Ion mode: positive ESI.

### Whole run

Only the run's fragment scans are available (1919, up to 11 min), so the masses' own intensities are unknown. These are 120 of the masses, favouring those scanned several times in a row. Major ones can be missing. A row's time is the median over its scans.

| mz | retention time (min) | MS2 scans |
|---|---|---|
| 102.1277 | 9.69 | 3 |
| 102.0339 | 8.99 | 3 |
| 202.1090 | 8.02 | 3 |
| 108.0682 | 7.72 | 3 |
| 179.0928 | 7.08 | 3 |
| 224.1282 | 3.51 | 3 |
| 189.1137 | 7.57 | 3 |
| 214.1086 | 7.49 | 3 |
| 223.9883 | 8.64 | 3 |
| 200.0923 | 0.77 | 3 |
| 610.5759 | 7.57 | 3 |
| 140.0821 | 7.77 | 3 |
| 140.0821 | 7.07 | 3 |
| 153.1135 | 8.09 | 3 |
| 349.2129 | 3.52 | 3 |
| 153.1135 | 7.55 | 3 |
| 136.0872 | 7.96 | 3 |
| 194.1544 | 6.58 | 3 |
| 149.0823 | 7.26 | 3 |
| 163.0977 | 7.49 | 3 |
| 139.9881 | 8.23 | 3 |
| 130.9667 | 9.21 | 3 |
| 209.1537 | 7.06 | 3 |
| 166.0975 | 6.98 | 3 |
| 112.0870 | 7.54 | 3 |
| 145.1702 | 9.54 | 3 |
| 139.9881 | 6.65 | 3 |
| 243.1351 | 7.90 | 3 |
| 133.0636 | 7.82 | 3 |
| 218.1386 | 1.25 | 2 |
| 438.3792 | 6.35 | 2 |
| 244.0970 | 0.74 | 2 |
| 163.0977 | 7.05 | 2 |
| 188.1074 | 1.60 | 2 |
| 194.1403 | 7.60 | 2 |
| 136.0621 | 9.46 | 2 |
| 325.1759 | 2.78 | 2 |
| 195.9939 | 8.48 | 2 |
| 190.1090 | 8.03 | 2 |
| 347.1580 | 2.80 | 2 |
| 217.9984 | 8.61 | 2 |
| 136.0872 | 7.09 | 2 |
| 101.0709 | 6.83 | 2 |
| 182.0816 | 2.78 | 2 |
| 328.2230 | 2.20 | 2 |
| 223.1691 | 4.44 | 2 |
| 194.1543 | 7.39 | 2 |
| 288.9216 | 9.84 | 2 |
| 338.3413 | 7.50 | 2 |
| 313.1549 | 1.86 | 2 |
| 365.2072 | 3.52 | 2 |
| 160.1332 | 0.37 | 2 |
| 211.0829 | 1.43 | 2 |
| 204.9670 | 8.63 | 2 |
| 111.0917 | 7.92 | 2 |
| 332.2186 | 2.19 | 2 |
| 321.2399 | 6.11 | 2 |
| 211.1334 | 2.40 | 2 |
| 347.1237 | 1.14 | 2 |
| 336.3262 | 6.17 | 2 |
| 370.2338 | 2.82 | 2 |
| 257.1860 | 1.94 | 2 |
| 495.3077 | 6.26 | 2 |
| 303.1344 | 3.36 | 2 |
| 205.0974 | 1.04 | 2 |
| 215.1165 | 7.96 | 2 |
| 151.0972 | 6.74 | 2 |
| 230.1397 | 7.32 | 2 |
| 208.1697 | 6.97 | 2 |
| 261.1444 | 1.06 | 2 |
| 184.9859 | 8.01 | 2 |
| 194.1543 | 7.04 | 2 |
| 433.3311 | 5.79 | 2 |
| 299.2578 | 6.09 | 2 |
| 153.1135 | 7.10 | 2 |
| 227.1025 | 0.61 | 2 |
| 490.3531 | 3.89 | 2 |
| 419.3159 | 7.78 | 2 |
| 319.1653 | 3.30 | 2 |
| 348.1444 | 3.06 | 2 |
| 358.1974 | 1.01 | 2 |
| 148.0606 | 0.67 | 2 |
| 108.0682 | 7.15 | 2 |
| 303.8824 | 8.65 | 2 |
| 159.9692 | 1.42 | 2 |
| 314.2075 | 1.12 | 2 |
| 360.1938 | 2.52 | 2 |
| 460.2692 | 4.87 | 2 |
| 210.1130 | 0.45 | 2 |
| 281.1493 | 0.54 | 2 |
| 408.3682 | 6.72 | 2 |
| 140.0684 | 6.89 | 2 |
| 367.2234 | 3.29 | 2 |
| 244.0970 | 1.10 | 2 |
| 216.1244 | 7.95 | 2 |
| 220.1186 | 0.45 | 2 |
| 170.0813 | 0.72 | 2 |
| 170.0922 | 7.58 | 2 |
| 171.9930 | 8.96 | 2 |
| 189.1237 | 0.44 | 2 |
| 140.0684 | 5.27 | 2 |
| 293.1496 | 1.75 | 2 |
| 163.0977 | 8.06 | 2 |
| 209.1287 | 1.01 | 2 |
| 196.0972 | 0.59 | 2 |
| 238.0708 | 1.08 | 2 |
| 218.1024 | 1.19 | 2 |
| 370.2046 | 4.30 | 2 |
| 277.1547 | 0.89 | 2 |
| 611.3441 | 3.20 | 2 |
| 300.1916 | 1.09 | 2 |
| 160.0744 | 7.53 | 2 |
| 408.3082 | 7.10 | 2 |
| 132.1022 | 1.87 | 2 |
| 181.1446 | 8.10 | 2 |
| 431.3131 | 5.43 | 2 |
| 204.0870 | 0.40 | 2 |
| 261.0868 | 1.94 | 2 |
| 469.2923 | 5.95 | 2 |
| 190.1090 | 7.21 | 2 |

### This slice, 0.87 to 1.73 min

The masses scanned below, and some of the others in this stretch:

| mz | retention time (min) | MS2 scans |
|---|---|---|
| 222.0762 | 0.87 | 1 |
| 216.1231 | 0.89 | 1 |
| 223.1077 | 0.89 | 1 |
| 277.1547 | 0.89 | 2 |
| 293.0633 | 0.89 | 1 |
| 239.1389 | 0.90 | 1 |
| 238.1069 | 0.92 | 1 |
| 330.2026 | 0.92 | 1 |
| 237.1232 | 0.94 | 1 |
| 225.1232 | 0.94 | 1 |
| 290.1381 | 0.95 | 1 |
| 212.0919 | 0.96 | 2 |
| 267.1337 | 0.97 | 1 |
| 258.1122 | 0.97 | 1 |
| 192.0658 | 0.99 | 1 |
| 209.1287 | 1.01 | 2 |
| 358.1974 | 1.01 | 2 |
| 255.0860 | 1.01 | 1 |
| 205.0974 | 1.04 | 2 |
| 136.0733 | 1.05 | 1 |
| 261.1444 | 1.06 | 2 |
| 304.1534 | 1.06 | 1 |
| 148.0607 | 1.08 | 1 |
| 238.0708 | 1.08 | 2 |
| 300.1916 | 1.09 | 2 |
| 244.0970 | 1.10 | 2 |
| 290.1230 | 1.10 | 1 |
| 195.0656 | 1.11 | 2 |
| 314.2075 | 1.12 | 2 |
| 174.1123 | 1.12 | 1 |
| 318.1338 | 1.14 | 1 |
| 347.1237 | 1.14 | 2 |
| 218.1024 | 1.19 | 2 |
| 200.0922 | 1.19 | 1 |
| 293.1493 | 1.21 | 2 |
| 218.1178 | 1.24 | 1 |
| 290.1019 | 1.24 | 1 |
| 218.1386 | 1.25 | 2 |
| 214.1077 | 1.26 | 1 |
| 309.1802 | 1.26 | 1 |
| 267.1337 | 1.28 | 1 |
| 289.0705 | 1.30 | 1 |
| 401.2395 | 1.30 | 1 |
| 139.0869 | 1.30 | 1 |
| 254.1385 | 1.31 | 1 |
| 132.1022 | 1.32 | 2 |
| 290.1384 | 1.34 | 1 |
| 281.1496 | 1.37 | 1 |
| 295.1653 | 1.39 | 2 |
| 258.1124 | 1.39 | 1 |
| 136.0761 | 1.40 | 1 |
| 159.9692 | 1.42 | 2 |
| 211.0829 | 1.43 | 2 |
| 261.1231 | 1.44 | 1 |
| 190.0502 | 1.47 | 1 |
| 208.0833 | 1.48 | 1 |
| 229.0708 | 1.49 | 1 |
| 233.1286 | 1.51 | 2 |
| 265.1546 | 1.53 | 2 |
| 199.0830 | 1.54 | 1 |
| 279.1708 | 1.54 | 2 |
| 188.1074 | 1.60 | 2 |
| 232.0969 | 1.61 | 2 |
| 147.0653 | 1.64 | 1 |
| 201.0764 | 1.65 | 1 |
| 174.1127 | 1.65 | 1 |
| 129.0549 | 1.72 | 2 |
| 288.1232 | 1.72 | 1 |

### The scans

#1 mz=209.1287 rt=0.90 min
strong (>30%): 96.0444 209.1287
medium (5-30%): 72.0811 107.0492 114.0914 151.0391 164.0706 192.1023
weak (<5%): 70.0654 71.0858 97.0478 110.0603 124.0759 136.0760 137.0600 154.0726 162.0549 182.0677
The ion is C11H17N2O2+. (p = 0.98).
Annotated peaks: 70.0654 = C4H8N+ | 71.0858 = C5H11+ | 72.0811 = C4H10N+ | 96.0444 = C5H6NO+ | 107.0492 = C7H7O+ | 110.0603 = C6H8NO+ (C5H9NO lost) | 114.0914 = C6H12NO+ (C5H5NO lost) | 124.0759 = C7H10NO+ (C4H7NO lost) | 136.0760 = C8H10NO+ (C3H7NO lost) | 137.0600 = C8H9O2+ (C3H8N2 lost) | 164.0706 = C9H10NO2+ (C2H7N lost) | 192.1023 = C11H14NO2+ (NH3 lost) | 209.1287 = C11H17N2O2+ (precursor)

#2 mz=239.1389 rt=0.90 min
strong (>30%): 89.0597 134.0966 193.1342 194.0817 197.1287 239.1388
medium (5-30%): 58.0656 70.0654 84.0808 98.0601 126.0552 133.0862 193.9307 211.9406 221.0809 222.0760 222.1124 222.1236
C12H19N2O3+; most likely C12H15NO3 as [M+NH4]+. No structure assigned. (p = 0.84).
Annotated peaks: 58.0656 = C3H8N+ | 70.0654 = C4H8N+ | 84.0808 = C5H10N+ | 98.0601 = C5H8NO+ | 126.0552 = C6H8NO2+ | 134.0966 = C9H12N+ | 193.1342 = C11H17N2O+ (CH2O2 lost) | 194.0817 = C10H12NO3+ (C2H7N lost) | 197.1287 = C10H17N2O2+ (C2H2O lost) | 222.1124 = C12H16NO3+ (NH3 lost) | 239.1388 = C12H19N2O3+ (precursor)

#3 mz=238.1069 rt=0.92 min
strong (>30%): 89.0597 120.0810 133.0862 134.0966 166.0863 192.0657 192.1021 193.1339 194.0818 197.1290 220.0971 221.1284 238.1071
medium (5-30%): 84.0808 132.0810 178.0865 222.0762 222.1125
C12H16NO4+; most likely C12H15NO4 as [M+H]+. No structure assigned. (p = 0.96).
Chance of each structure for C12H15NO4 [M+H]+: 3-(4-hydroxyphenyl)-2-(propanoylamino)propanoic acid, CCC(=O)NC(Cc1ccc(O)cc1)C(=O)O 0.08 | 3-hydroxypropionyl phenylalanine, O=C(CCO)NC(Cc1ccccc1)C(=O)O 0.03 | something else 0.89
Annotated peaks: 84.0808 = C5H10N+ | 89.0597 = C4H9O2+ | 120.0810 = C8H10N+ | 132.0810 = C9H10N+ | 133.0862 = C6H13O3+ | 134.0966 = C9H12N+ | 166.0863 = C9H12NO2+ (C3H4O2 lost) | 178.0865 = C10H12NO2+ (C2H4O2 lost) | 192.0657 = C10H10NO3+ (C2H6O lost) | 192.1021 = C11H14NO2+ (CH2O2 lost) | 194.0818 = C10H12NO3+ (C2H4O lost) | 220.0971 = C12H14NO3+ (H2O lost) | 222.0762 = C11H12NO4+ (CH4 lost) | 238.1071 = C12H16NO4+ (precursor)

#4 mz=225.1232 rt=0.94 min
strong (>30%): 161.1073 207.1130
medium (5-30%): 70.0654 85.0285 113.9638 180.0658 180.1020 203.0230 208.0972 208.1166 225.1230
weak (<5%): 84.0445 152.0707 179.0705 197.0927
C11H17N2O3+; most likely C11H16N2O3 as [M+H]+. No structure assigned. (p = 0.87).
Annotated peaks: 70.0654 = C4H8N+ | 84.0445 = C4H6NO+ | 85.0285 = C4H5O2+ | 152.0707 = C8H10NO2+ (C3H7NO lost) | 161.1073 = C10H13N2+ (CH2O2 + H2O lost) | 179.0705 = C10H11O3+ (CH6N2 lost) | 180.0658 = C9H10NO3+ (C2H7N lost) | 180.1020 = C10H14NO2+ (CH3NO lost) | 197.0927 = C9H13N2O3+ (C2H4 lost) | 207.1130 = C11H15N2O2+ (H2O lost) | 208.0972 = C11H14NO3+ (NH3 lost) | 225.1230 = C11H17N2O3+ (precursor)

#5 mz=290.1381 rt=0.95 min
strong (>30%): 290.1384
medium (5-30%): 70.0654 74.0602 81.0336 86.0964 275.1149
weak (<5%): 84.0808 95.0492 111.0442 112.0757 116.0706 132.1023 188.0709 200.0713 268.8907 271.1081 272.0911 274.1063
C16H20NO4+; most likely C16H19NO4 as [M+H]+. No structure assigned. (p = 0.72).
Annotated peaks: 70.0654 = C4H8N+ | 74.0602 = C3H8NO+ | 81.0336 = C5H5O+ | 84.0808 = C5H10N+ | 86.0964 = C5H12N+ | 95.0492 = C6H7O+ | 111.0442 = C6H7O2+ | 112.0757 = C6H10NO+ | 116.0706 = C5H10NO2+ | 132.1023 = C6H14NO2+ | 188.0709 = C11H10NO2+ | 200.0713 = C12H10NO2+ (C4H10O2 lost) | 275.1149 = C15H17NO4+• | 290.1384 = C16H20NO4+ (precursor)

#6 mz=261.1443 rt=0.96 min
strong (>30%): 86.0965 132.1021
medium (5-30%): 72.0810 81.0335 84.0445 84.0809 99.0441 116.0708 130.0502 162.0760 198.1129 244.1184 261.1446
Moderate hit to gamma-Glutamylleucine, CC(C)CC(NC(=O)CCC(N)C(=O)O)C(=O)O; C11H20N2O5 as [M+H]+. The formula is firmer than the structure. Class: Organic acids and derivatives / Carboxylic acids and derivatives.
Annotated peaks: 84.0445 = C4H6NO+ | 86.0965 = C5H12N+ | 130.0502 = C5H8NO3+ | 132.1021 = C6H14NO2+ | 198.1129 = C10H16NO3+ (CH5NO2 lost) | 244.1184 = C11H18NO5+ (NH3 lost) | 261.1446 = C11H21N2O5+ (precursor)

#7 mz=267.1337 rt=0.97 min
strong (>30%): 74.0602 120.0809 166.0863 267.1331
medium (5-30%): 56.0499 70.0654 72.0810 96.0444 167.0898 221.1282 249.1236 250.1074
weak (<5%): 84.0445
C13H18N2O4, seen as [M+H]+. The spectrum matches H-Thr-Phe-OH, CC(O)C(N)C(=O)NC(Cc1ccccc1)C(=O)O (MSI level 2). Belongs to Carboxylic acids and derivatives.
Annotated peaks: 56.0499 = C3H6N+ | 70.0654 = C4H8N+ | 72.0810 = C4H10N+ | 74.0602 = C3H8NO+ | 84.0445 = C4H6NO+ | 120.0809 = C8H10N+ phenylalanine immonium | 166.0863 = C9H12NO2+ (*NC(Cc1ccccc1)C(=O)O) | 221.1282 = C12H17N2O2+ (CH2O2 lost) | 249.1236 = C13H17N2O3+ (H2O lost) | 267.1331 = C13H19N2O4+ (precursor)

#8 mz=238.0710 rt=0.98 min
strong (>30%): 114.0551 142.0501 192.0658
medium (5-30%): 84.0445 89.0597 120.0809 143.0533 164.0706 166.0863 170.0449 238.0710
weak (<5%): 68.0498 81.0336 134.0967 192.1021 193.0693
The ion is C11H12NO5+. (p = 1.00). Likely class: Carboxylic acids and derivatives.
Annotated peaks: 68.0498 = C4H6N+ | 81.0336 = C5H5O+ | 84.0445 = C4H6NO+ | 114.0551 = C5H8NO2+ | 120.0809 = C8H10N+ | 142.0501 = C6H8NO3+ (C5H4O2 lost) | 164.0706 = C9H10NO2+ (C2H2O3 lost) | 166.0863 = C9H12NO2+ (C2O3 lost) | 170.0449 = C7H8NO4+ (C4H4O lost) | 192.0658 = C10H10NO3+ (CH2O2 lost) | 238.0710 = C11H12NO5+ (precursor)

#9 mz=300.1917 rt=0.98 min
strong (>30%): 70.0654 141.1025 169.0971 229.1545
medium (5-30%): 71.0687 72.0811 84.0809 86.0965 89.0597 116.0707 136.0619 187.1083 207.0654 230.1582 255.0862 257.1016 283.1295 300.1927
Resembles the [M+H]+ spectrum of diprotin A (CCC(C)C(N)C(=O)N1CCCC1C(=O)NC(C(=O)O)C(C)CC, m/z 342.2387); the precursor differs by -C3H6. 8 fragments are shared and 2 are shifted. So [M+H]+ of C14H25N3O4. The formula is firmer than the structure.
Annotated peaks: 70.0654 = C4H8N+ | 72.0811 = C4H10N+ | 84.0809 = C5H10N+ | 86.0965 = C5H12N+ | 116.0707 = C5H10NO2+ | 141.1025 = C7H13N2O+ | 169.0971 = C8H13N2O2+ | 187.1083 = C8H15N2O3+ | 229.1545 = C11H21N2O3+ (C3H5NO lost) | 300.1927 = C14H26N3O4+ (precursor)

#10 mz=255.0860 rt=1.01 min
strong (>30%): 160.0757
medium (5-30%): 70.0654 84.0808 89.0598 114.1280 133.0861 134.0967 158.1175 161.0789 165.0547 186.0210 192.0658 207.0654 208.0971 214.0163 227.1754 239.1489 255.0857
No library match. No formula scored well. Low-mass fragments fit 134.0967 C9H12N+, 133.0861 C6H13O3+, 89.0598 C4H9O2+, 84.0808 C5H10N+, 70.0654 C4H8N+.

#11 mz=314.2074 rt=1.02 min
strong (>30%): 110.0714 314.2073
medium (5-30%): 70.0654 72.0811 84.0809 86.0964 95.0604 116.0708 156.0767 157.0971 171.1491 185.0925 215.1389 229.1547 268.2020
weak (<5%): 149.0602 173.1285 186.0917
C15H28N3O4+; most likely C15H27N3O4 as [M+H]+. No structure assigned. (p = 0.95).
Chance of each structure for C15H27N3O4 [M+H]+: Val-Val-Pro, CC(C)C(N)C(=O)NC(C(=O)N1CCCC1C(=O)O)C(C)C 0.16 | something else 0.84
Annotated peaks: 70.0654 = C4H8N+ | 72.0811 = C4H10N+ | 84.0809 = C5H10N+ | 86.0964 = C5H12N+ | 95.0604 = C5H7N2+ | 110.0714 = C5H8N3+ | 116.0708 = C5H10NO2+ | 149.0602 = C9H9O2+ | 156.0767 = C6H10N3O2+ | 157.0971 = C7H13N2O2+ | 171.1491 = C9H19N2O+ | 173.1285 = C8H17N2O2+ | 185.0925 = C8H13N2O3+ | 186.0917 = C12H12NO+ | 215.1389 = C10H19N2O3+ (C5H9NO lost) | 229.1547 = C11H21N2O3+ (C4H7NO lost) | 268.2020 = C14H26N3O2+ (CH2O2 lost) | 314.2073 = C15H28N3O4+ (precursor)

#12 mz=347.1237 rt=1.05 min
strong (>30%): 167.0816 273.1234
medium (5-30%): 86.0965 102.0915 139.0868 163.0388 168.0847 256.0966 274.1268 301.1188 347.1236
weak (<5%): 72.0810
C17H19N2O6+; most likely C17H18N2O6 as [M+H]+. No structure assigned. (p = 0.95).
Annotated peaks: 72.0810 = C4H10N+ | 86.0965 = C5H12N+ | 102.0915 = C5H12NO+ | 139.0868 = C7H11N2O+ | 163.0388 = C9H7O3+ | 167.0816 = C8H11N2O2+ | 256.0966 = C15H14NO3+ (C2H5NO3 lost) | 273.1234 = C15H17N2O3+ (C2H2O3 lost) | 301.1188 = C16H17N2O4+ (CH2O2 lost) | 347.1236 = C17H19N2O6+ (precursor)

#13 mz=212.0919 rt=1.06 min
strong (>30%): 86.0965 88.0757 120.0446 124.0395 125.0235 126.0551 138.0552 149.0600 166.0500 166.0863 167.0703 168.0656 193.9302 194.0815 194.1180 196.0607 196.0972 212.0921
C10H14NO4+; most likely C10H13NO4 as [M+H]+. No structure assigned. (p = 0.90).
Chance of each structure for C10H13NO4 [M+H]+: methyldopa, CC(N)(Cc1ccc(O)c(O)c1)C(=O)O 0.16 | something else 0.84
Annotated peaks: 88.0757 = C4H10NO+ | 120.0446 = C7H6NO+ (C3H8O3 lost) | 124.0395 = C6H6NO2+ (C4H8O2 lost) | 125.0235 = C6H5O3+ (C4H9NO lost) | 126.0551 = C6H8NO2+ (C4H6O2 lost) | 138.0552 = C7H8NO2+ (C3H6O2 lost) | 149.0600 = C9H9O2+ (CH5NO2 lost) | 166.0500 = C8H8NO3+ (C2H6O lost) | 166.0863 = C9H12NO2+ (CH2O2 lost) | 167.0703 = C9H11O3+ (CH3NO lost) | 168.0656 = C8H10NO3+ (C2H4O lost) | 194.0815 = C10H12NO3+ (H2O lost) | 196.0607 = C9H10NO4+ (CH4 lost) | 212.0921 = C10H14NO4+ (precursor)

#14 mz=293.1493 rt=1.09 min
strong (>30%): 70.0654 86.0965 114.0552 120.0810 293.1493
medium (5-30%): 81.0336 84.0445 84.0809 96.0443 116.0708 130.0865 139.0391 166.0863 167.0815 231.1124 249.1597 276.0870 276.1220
C15H21N2O4+; most likely C15H20N2O4 as [M+H]+. No structure assigned. (p = 0.75).
Annotated peaks: 70.0654 = C4H8N+ | 81.0336 = C5H5O+ | 84.0445 = C4H6NO+ | 84.0809 = C5H10N+ | 86.0965 = C5H12N+ | 96.0443 = C5H6NO+ | 114.0552 = C5H8NO2+ | 116.0708 = C5H10NO2+ | 120.0810 = C8H10N+ | 130.0865 = C6H12NO2+ | 139.0391 = C7H7O3+ | 166.0863 = C9H12NO2+ | 167.0815 = C8H11N2O2+ | 231.1124 = C13H15N2O2+ (C2H6O2 lost) | 249.1597 = C14H21N2O2+ (CO2 lost) | 276.1220 = C15H18NO4+ (NH3 lost) | 293.1493 = C15H21N2O4+ (precursor)

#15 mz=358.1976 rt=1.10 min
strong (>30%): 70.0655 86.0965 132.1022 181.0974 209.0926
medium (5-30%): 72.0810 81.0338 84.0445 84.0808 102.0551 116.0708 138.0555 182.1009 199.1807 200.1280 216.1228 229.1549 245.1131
C16H28N3O6+; most likely C16H27N3O6 as [M+H]+. No structure assigned. (p = 0.96).
Chance of each structure for C16H27N3O6 [M+H]+: Glu-Pro-Ile, CCC(C)C(NC(=O)C1CCCN1C(=O)C(N)CCC(=O)O)C(=O)O 0.15 | Glu-Pro-Leu, CC(C)CC(NC(=O)C1CCCN1C(=O)C(N)CCC(=O)O)C(=O)O 0.08 | Glu-Ile-Pro, CCC(C)C(NC(=O)C(N)CCC(=O)O)C(=O)N1CCCC1C(=O)O 0.06 | something else 0.71
Annotated peaks: 70.0655 = C4H8N+ | 72.0810 = C4H10N+ | 81.0338 = C5H5O+ | 84.0445 = C4H6NO+ | 84.0808 = C5H10N+ | 86.0965 = C5H12N+ | 102.0551 = C4H8NO2+ | 116.0708 = C5H10NO2+ | 132.1022 = C6H14NO2+ | 138.0555 = C7H8NO2+ | 181.0974 = C9H13N2O2+ | 199.1807 = C11H23N2O+ | 200.1280 = C10H18NO3+ | 209.0926 = C10H13N2O3+ | 216.1228 = C10H18NO4+ | 229.1549 = C11H21N2O3+ | 245.1131 = C10H17N2O5+

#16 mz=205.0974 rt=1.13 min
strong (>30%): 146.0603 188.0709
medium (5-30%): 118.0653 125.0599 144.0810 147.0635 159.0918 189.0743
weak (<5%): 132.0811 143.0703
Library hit: Tryptophan; C11H12N2O2; [M+H]+; NC(Cc1c[nH]c2ccccc12)C(=O)O. Ambiguous: O=C(O)CNCc1c[nH]c2ccccc12 fits too.
Annotated peaks: 118.0653 = C8H8N+ (C3H5NO2 lost) | 132.0811 = C9H10N+ (C2H3NO2 lost) | 144.0810 = C10H10N+ (CH3NO2 lost) | 146.0603 = C9H8NO+ (C2H5NO lost) | 159.0918 = C10H11N2+ (CH2O2 lost) | 188.0709 = C11H10NO2+ (NH3 lost)

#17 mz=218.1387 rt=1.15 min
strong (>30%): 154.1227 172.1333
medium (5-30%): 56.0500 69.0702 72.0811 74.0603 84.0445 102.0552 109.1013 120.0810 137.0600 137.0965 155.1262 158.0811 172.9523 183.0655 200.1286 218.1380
The ion is C10H20NO4+. (p = 1.00). Likely class: Carboxylic acids and derivatives.
Annotated peaks: 56.0500 = C3H6N+ | 69.0702 = C5H9+ | 72.0811 = C4H10N+ | 74.0603 = C3H8NO+ | 84.0445 = C4H6NO+ | 102.0552 = C4H8NO2+ | 109.1013 = C8H13+ | 120.0810 = C8H10N+ | 137.0600 = C8H9O2+ | 137.0965 = C9H13O+ | 154.1227 = C9H16NO+ (CH2O2 + H2O lost) | 158.0811 = C7H12NO3+ (C3H8O lost) | 172.1333 = C9H18NO2+ (CH2O2 lost) | 200.1286 = C10H18NO3+ (H2O lost) | 218.1380 = C10H20NO4+ (precursor)

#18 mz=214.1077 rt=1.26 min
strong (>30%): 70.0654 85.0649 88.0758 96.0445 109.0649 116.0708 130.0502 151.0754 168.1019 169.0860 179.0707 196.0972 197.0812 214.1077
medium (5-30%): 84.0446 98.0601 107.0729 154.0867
The ion is C10H16NO4+. (p = 1.00).
Annotated peaks: 70.0654 = C4H8N+ | 84.0446 = C4H6NO+ | 85.0649 = C5H9O+ | 88.0758 = C4H10NO+ | 96.0445 = C5H6NO+ | 98.0601 = C5H8NO+ | 107.0729 = C7H9N+• | 109.0649 = C7H9O+ | 116.0708 = C5H10NO2+ (C5H6O2 lost) | 130.0502 = C5H8NO3+ (C5H8O lost) | 151.0754 = C9H11O2+ (CH5NO2 lost) | 154.0867 = C8H12NO2+ (C2H4O2 lost) | 168.1019 = C9H14NO2+ (CH2O2 lost) | 169.0860 = C9H13O3+ (CH3NO lost) | 179.0707 = C10H11O3+ (H2O + NH3 lost) | 196.0972 = C10H14NO3+ (H2O lost) | 197.0812 = C10H13O4+ (NH3 lost) | 214.1077 = C10H16NO4+ (precursor)

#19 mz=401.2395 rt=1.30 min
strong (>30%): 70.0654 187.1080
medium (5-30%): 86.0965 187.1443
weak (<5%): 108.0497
C18H33N4O6+; most likely C18H32N4O6 as [M+H]+. No structure assigned. (p = 0.98).
Chance of each structure for C18H32N4O6 [M+H]+: CCC(C)C(NC(=O)C(N)C(C)O)C(=O)N1CCCC1C(=O)NC(C)C(=O)O (in silico) 0.08 | CC(C)CC(NC(=O)C(N)C(C)O)C(=O)N1CCCC1C(=O)NC(C)C(=O)O (in silico) 0.06 | something else 0.86
Annotated peaks: 70.0654 = C4H8N+ | 86.0965 = C5H12N+ | 187.1080 = C8H15N2O3+ | 187.1443 = C9H19N2O2+

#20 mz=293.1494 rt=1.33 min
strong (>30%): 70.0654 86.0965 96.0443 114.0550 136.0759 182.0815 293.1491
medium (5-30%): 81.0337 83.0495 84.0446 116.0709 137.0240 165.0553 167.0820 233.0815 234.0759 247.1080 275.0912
Tentative composition C15H21N2O4+. (p = 0.58).
Annotated peaks: 70.0654 = C4H8N+ | 81.0337 = C5H5O+ | 83.0495 = C5H7O+ | 84.0446 = C4H6NO+ | 86.0965 = C5H12N+ | 96.0443 = C5H6NO+ | 114.0550 = C5H8NO2+ | 116.0709 = C5H10NO2+ | 136.0759 = C8H10NO+ | 137.0240 = C7H5O3+ | 165.0553 = C9H9O3+ | 167.0820 = C8H11N2O2+ | 182.0815 = C9H12NO3+ | 233.0815 = C13H13O4+ (C2H8N2 lost) | 234.0759 = C12H12NO4+ (C3H9N lost) | 247.1080 = C13H15N2O3+ (C2H6O lost) | 293.1491 = C15H21N2O4+ (precursor)

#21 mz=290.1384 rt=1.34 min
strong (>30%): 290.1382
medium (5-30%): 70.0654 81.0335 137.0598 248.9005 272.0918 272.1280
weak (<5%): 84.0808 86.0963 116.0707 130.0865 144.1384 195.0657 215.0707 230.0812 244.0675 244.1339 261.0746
The ion is C16H20NO4+. (p = 0.98).
Annotated peaks: 70.0654 = C4H8N+ | 81.0335 = C5H5O+ | 84.0808 = C5H10N+ | 86.0963 = C5H12N+ | 116.0707 = C5H10NO2+ | 130.0865 = C6H12NO2+ | 137.0598 = C8H9O2+ | 195.0657 = C10H11O4+ (C6H9N lost) | 215.0707 = C13H11O3+ (C3H9NO lost) | 230.0812 = C13H12NO3+ (C3H8O lost) | 244.1339 = C15H18NO2+ (CH2O2 lost) | 272.1280 = C16H18NO3+ (H2O lost) | 290.1382 = C16H20NO4+ (precursor)

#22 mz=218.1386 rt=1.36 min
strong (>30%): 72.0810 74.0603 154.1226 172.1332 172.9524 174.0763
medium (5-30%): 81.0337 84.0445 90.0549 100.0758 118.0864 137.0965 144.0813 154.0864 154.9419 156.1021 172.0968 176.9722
The ion is C10H20NO4+. (p = 1.00).
Annotated peaks: 72.0810 = C4H10N+ | 74.0603 = C3H8NO+ | 81.0337 = C5H5O+ | 84.0445 = C4H6NO+ | 90.0549 = C3H8NO2+ | 100.0758 = C5H10NO+ | 118.0864 = C5H12NO2+ | 137.0965 = C9H13O+ | 154.0864 = C8H12NO2+ | 154.1226 = C9H16NO+ (CH2O2 + H2O lost) | 156.1021 = C8H14NO2+ (C2H6O2 lost) | 172.0968 = C8H14NO3+ (C2H6O lost) | 172.1332 = C9H18NO2+ (CH2O2 lost) | 174.0763 = C7H12NO4+ (C3H8 lost)

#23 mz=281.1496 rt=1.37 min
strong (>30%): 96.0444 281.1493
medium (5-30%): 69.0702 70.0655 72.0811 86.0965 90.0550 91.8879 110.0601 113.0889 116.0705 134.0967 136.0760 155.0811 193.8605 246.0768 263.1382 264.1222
C14H21N2O4+; most likely C14H20N2O4 as [M+H]+. No structure assigned. (p = 0.74).
Annotated peaks: 69.0702 = C5H9+ | 70.0655 = C4H8N+ | 72.0811 = C4H10N+ | 86.0965 = C5H12N+ | 90.0550 = C3H8NO2+ | 96.0444 = C5H6NO+ | 110.0601 = C6H8NO+ | 116.0705 = C5H10NO2+ | 134.0967 = C9H12N+ | 136.0760 = C8H10NO+ | 155.0811 = C7H11N2O2+ | 263.1382 = C14H19N2O3+ (H2O lost) | 264.1222 = C14H18NO4+ (NH3 lost) | 281.1493 = C14H21N2O4+ (precursor)

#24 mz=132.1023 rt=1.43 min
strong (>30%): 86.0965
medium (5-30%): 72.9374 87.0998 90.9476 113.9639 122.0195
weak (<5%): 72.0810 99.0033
The ion is C6H14NO2+. (p = 1.00). Likely class: Carboxylic acids and derivatives. May be an in-source fragment.
Annotated peaks: 72.0810 = C4H10N+ (C2H4O2 lost) | 86.0965 = C5H12N+ (CH2O2 lost)

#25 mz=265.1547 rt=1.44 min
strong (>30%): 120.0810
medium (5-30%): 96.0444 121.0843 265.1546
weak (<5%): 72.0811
[M+H]+, C14H20N2O3, c1ccccc1CC(N)C(=O)NC(C(=O)O)C(C)C, Phenylalanylvaline [level 2].
Annotated peaks: 72.0811 = C4H10N+ valine immonium | 120.0810 = C8H10N+ phenylalanine immonium | 265.1546 = C14H21N2O3+ (precursor)

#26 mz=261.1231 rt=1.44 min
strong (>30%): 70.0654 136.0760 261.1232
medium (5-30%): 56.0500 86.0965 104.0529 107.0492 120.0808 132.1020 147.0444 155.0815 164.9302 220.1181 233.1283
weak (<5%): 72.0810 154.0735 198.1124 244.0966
cyclo(tyrosyl-prolyl), O=C1NC(Cc2ccc(O)cc2)C(=O)N2CCCC12 or a close isomer (C14H16N2O3, [M+H]+). (p = 0.97). Likely class: Carboxylic acids and derivatives.
Annotated peaks: 56.0500 = C3H6N+ | 70.0654 = C4H8N+ | 72.0810 = C4H10N+ | 86.0965 = C5H12N+ | 107.0492 = C7H7O+ | 120.0808 = C8H10N+ | 136.0760 = C8H10NO+ | 147.0444 = C9H7O2+ | 155.0815 = C7H11N2O2+ | 233.1283 = C13H17N2O2+ (CO lost) | 244.0966 = C14H14NO3+ (NH3 lost) | 261.1232 = C14H17N2O3+ (precursor)

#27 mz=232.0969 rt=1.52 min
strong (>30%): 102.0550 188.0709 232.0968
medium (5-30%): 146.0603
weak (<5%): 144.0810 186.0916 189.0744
The ion is C13H14NO3+. (p = 0.93).
Annotated peaks: 102.0550 = C4H8NO2+ | 144.0810 = C10H10N+ (C3H4O3 lost) | 146.0603 = C9H8NO+ (C4H6O2 lost) | 186.0916 = C12H12NO+ (CH2O2 lost) | 188.0709 = C11H10NO2+ (C2H4O lost) | 232.0968 = C13H14NO3+ (precursor)

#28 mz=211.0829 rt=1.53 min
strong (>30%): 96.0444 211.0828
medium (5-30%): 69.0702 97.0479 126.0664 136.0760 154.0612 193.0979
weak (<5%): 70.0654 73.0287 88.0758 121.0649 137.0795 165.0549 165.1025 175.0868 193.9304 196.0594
C8H11N4O3+; most likely C8H10N4O3 as [M+H]+. No structure assigned. (p = 0.96).
Chance of each structure for C8H10N4O3 [M+H]+: 1,3,7-trimethyluric acid, Cn1c(=O)c2c(nc(O)n2C)n(C)c1=O 0.14 | 1,7,9-trimethyl-3H-purine-2,6,8-trione, Cn1c(=O)[nH]c2c(c1=O)n(C)c(=O)n2C 0.08 | 1,3,9-trimethyluric acid, Cn1c(=O)c2[nH]c(=O)n(C)c2n(C)c1=O 0.05 | something else 0.73
Annotated peaks: 69.0702 = C5H9+ | 70.0654 = C4H8N+ | 73.0287 = C3H5O2+ | 96.0444 = C5H6NO+ | 126.0664 = C5H8N3O+ (C3H3NO2 lost) | 154.0612 = C6H8N3O2+ (C2H3NO lost) | 211.0828 = C8H11N4O3+ (precursor)

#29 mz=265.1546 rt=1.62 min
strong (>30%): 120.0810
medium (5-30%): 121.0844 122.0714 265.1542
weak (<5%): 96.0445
[M+H]+, C14H20N2O3, CC(C)C(NC(=O)C(N)Cc1ccccc1)C(=O)O, Phenylalanylvaline [level 2].
Annotated peaks: 120.0810 = C8H10N+ phenylalanine immonium | 265.1542 = C14H21N2O3+ (precursor)

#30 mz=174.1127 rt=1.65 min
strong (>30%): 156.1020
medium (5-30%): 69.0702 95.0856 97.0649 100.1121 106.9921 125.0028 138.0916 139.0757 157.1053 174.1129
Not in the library, but it fragments like a known compound (CCNCCCCCC(=O)O) offset by +13.9793 = +O -H2. (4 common, 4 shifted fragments) Likely C8H15NO3, observed as [M+H]+. The scaffold is a hypothesis.
Annotated peaks: 69.0702 = C5H9+ | 97.0649 = C6H9O+ (C2H7NO2 lost) | 100.1121 = C6H14N+ (C2H2O3 lost) | 138.0916 = C8H12NO+ (2 H2O lost) | 156.1020 = C8H14NO2+ (H2O lost) | 174.1129 = C8H16NO3+ (precursor)

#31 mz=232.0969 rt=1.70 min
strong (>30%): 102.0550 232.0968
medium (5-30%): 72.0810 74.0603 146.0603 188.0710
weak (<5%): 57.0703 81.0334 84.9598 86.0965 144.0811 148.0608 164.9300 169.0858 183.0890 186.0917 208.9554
The ion is C13H14NO3+. (p = 0.93).
Annotated peaks: 57.0703 = C4H9+ | 74.0603 = C3H8NO+ | 81.0334 = C5H5O+ | 102.0550 = C4H8NO2+ | 144.0811 = C10H10N+ (C3H4O3 lost) | 146.0603 = C9H8NO+ (C4H6O2 lost) | 186.0917 = C12H12NO+ (CH2O2 lost) | 188.0710 = C11H10NO2+ (C2H4O lost) | 232.0968 = C13H14NO3+ (precursor)

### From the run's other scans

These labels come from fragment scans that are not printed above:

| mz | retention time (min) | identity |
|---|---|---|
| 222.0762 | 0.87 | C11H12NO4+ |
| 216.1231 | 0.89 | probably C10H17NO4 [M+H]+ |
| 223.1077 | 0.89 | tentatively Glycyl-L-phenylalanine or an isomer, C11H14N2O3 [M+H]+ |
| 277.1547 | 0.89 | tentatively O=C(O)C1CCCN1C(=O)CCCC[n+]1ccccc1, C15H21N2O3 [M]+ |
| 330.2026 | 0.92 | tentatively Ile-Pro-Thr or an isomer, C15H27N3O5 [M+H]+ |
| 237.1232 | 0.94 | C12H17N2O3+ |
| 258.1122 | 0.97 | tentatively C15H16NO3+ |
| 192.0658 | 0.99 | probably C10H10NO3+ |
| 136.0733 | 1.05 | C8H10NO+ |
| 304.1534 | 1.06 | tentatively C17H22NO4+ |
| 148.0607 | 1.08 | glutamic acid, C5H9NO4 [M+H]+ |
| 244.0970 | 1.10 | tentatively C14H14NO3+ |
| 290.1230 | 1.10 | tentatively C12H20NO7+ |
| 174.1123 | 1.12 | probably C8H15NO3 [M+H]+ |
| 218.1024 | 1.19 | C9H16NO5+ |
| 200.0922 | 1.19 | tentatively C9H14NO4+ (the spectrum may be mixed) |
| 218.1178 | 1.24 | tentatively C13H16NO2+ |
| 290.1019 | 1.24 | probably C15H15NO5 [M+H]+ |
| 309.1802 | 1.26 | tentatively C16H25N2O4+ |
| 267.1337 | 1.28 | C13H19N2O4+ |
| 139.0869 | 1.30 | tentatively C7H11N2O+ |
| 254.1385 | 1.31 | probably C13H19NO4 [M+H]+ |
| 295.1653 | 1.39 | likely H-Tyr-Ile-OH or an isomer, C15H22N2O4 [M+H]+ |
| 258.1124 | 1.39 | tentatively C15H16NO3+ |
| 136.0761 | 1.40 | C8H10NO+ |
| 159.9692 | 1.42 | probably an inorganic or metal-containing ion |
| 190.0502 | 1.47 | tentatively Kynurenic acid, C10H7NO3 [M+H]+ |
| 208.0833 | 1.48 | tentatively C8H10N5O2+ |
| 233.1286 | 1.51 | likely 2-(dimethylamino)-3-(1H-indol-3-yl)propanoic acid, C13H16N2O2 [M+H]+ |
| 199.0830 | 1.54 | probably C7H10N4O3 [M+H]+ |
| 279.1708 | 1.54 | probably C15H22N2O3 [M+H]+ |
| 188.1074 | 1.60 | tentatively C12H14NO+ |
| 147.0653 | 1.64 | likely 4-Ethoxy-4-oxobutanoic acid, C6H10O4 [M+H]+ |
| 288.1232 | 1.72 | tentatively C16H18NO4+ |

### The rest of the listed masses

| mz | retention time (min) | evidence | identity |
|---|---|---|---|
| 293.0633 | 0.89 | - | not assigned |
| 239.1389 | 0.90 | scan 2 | probably C12H15NO3 [M+NH4]+ |
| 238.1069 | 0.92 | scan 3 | probably C12H15NO4 [M+H]+ |
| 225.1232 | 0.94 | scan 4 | probably C11H16N2O3 [M+H]+ |
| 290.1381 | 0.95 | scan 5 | probably C16H19NO4 [M+H]+ |
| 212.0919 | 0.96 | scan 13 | probably C10H13NO4 [M+H]+ |
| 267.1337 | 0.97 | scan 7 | putatively H-Thr-Phe-OH, C13H18N2O4 [M+H]+ |
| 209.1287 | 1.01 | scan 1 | C11H17N2O2+ |
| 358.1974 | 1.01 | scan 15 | probably C16H27N3O6 [M+H]+ |
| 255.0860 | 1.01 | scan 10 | not assigned |
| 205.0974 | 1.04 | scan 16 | putatively Tryptophan or an isomer, C11H12N2O2 [M+H]+ |
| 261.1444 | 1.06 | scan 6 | tentatively gamma-Glutamylleucine or an isomer, C11H20N2O5 [M+H]+ |
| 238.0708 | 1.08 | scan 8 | C11H12NO5+ |
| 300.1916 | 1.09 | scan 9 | probably C14H25N3O4 [M+H]+ |
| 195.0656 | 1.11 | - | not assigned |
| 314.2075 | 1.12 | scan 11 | probably C15H27N3O4 [M+H]+ |
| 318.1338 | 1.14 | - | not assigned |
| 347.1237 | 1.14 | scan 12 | probably C17H18N2O6 [M+H]+ |
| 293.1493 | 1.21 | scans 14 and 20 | probably C15H20N2O4 [M+H]+ |
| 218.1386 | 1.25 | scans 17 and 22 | C10H20NO4+ |
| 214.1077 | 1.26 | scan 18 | C10H16NO4+ |
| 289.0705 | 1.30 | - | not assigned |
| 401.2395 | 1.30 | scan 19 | probably C18H32N4O6 [M+H]+ |
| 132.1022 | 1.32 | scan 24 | C6H14NO2+ |
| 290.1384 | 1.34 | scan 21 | C16H20NO4+ |
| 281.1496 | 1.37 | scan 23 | probably C14H20N2O4 [M+H]+ |
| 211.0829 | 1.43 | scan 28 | probably C8H10N4O3 [M+H]+ |
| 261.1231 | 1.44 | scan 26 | cyclo(tyrosyl-prolyl) or an isomer, C14H16N2O3 [M+H]+ |
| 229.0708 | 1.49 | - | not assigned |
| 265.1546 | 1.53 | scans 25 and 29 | putatively Phenylalanylvaline, C14H20N2O3 [M+H]+ |
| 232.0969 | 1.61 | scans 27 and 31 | C13H14NO3+ |
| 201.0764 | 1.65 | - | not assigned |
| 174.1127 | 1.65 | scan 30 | probably C8H15NO3 [M+H]+ |
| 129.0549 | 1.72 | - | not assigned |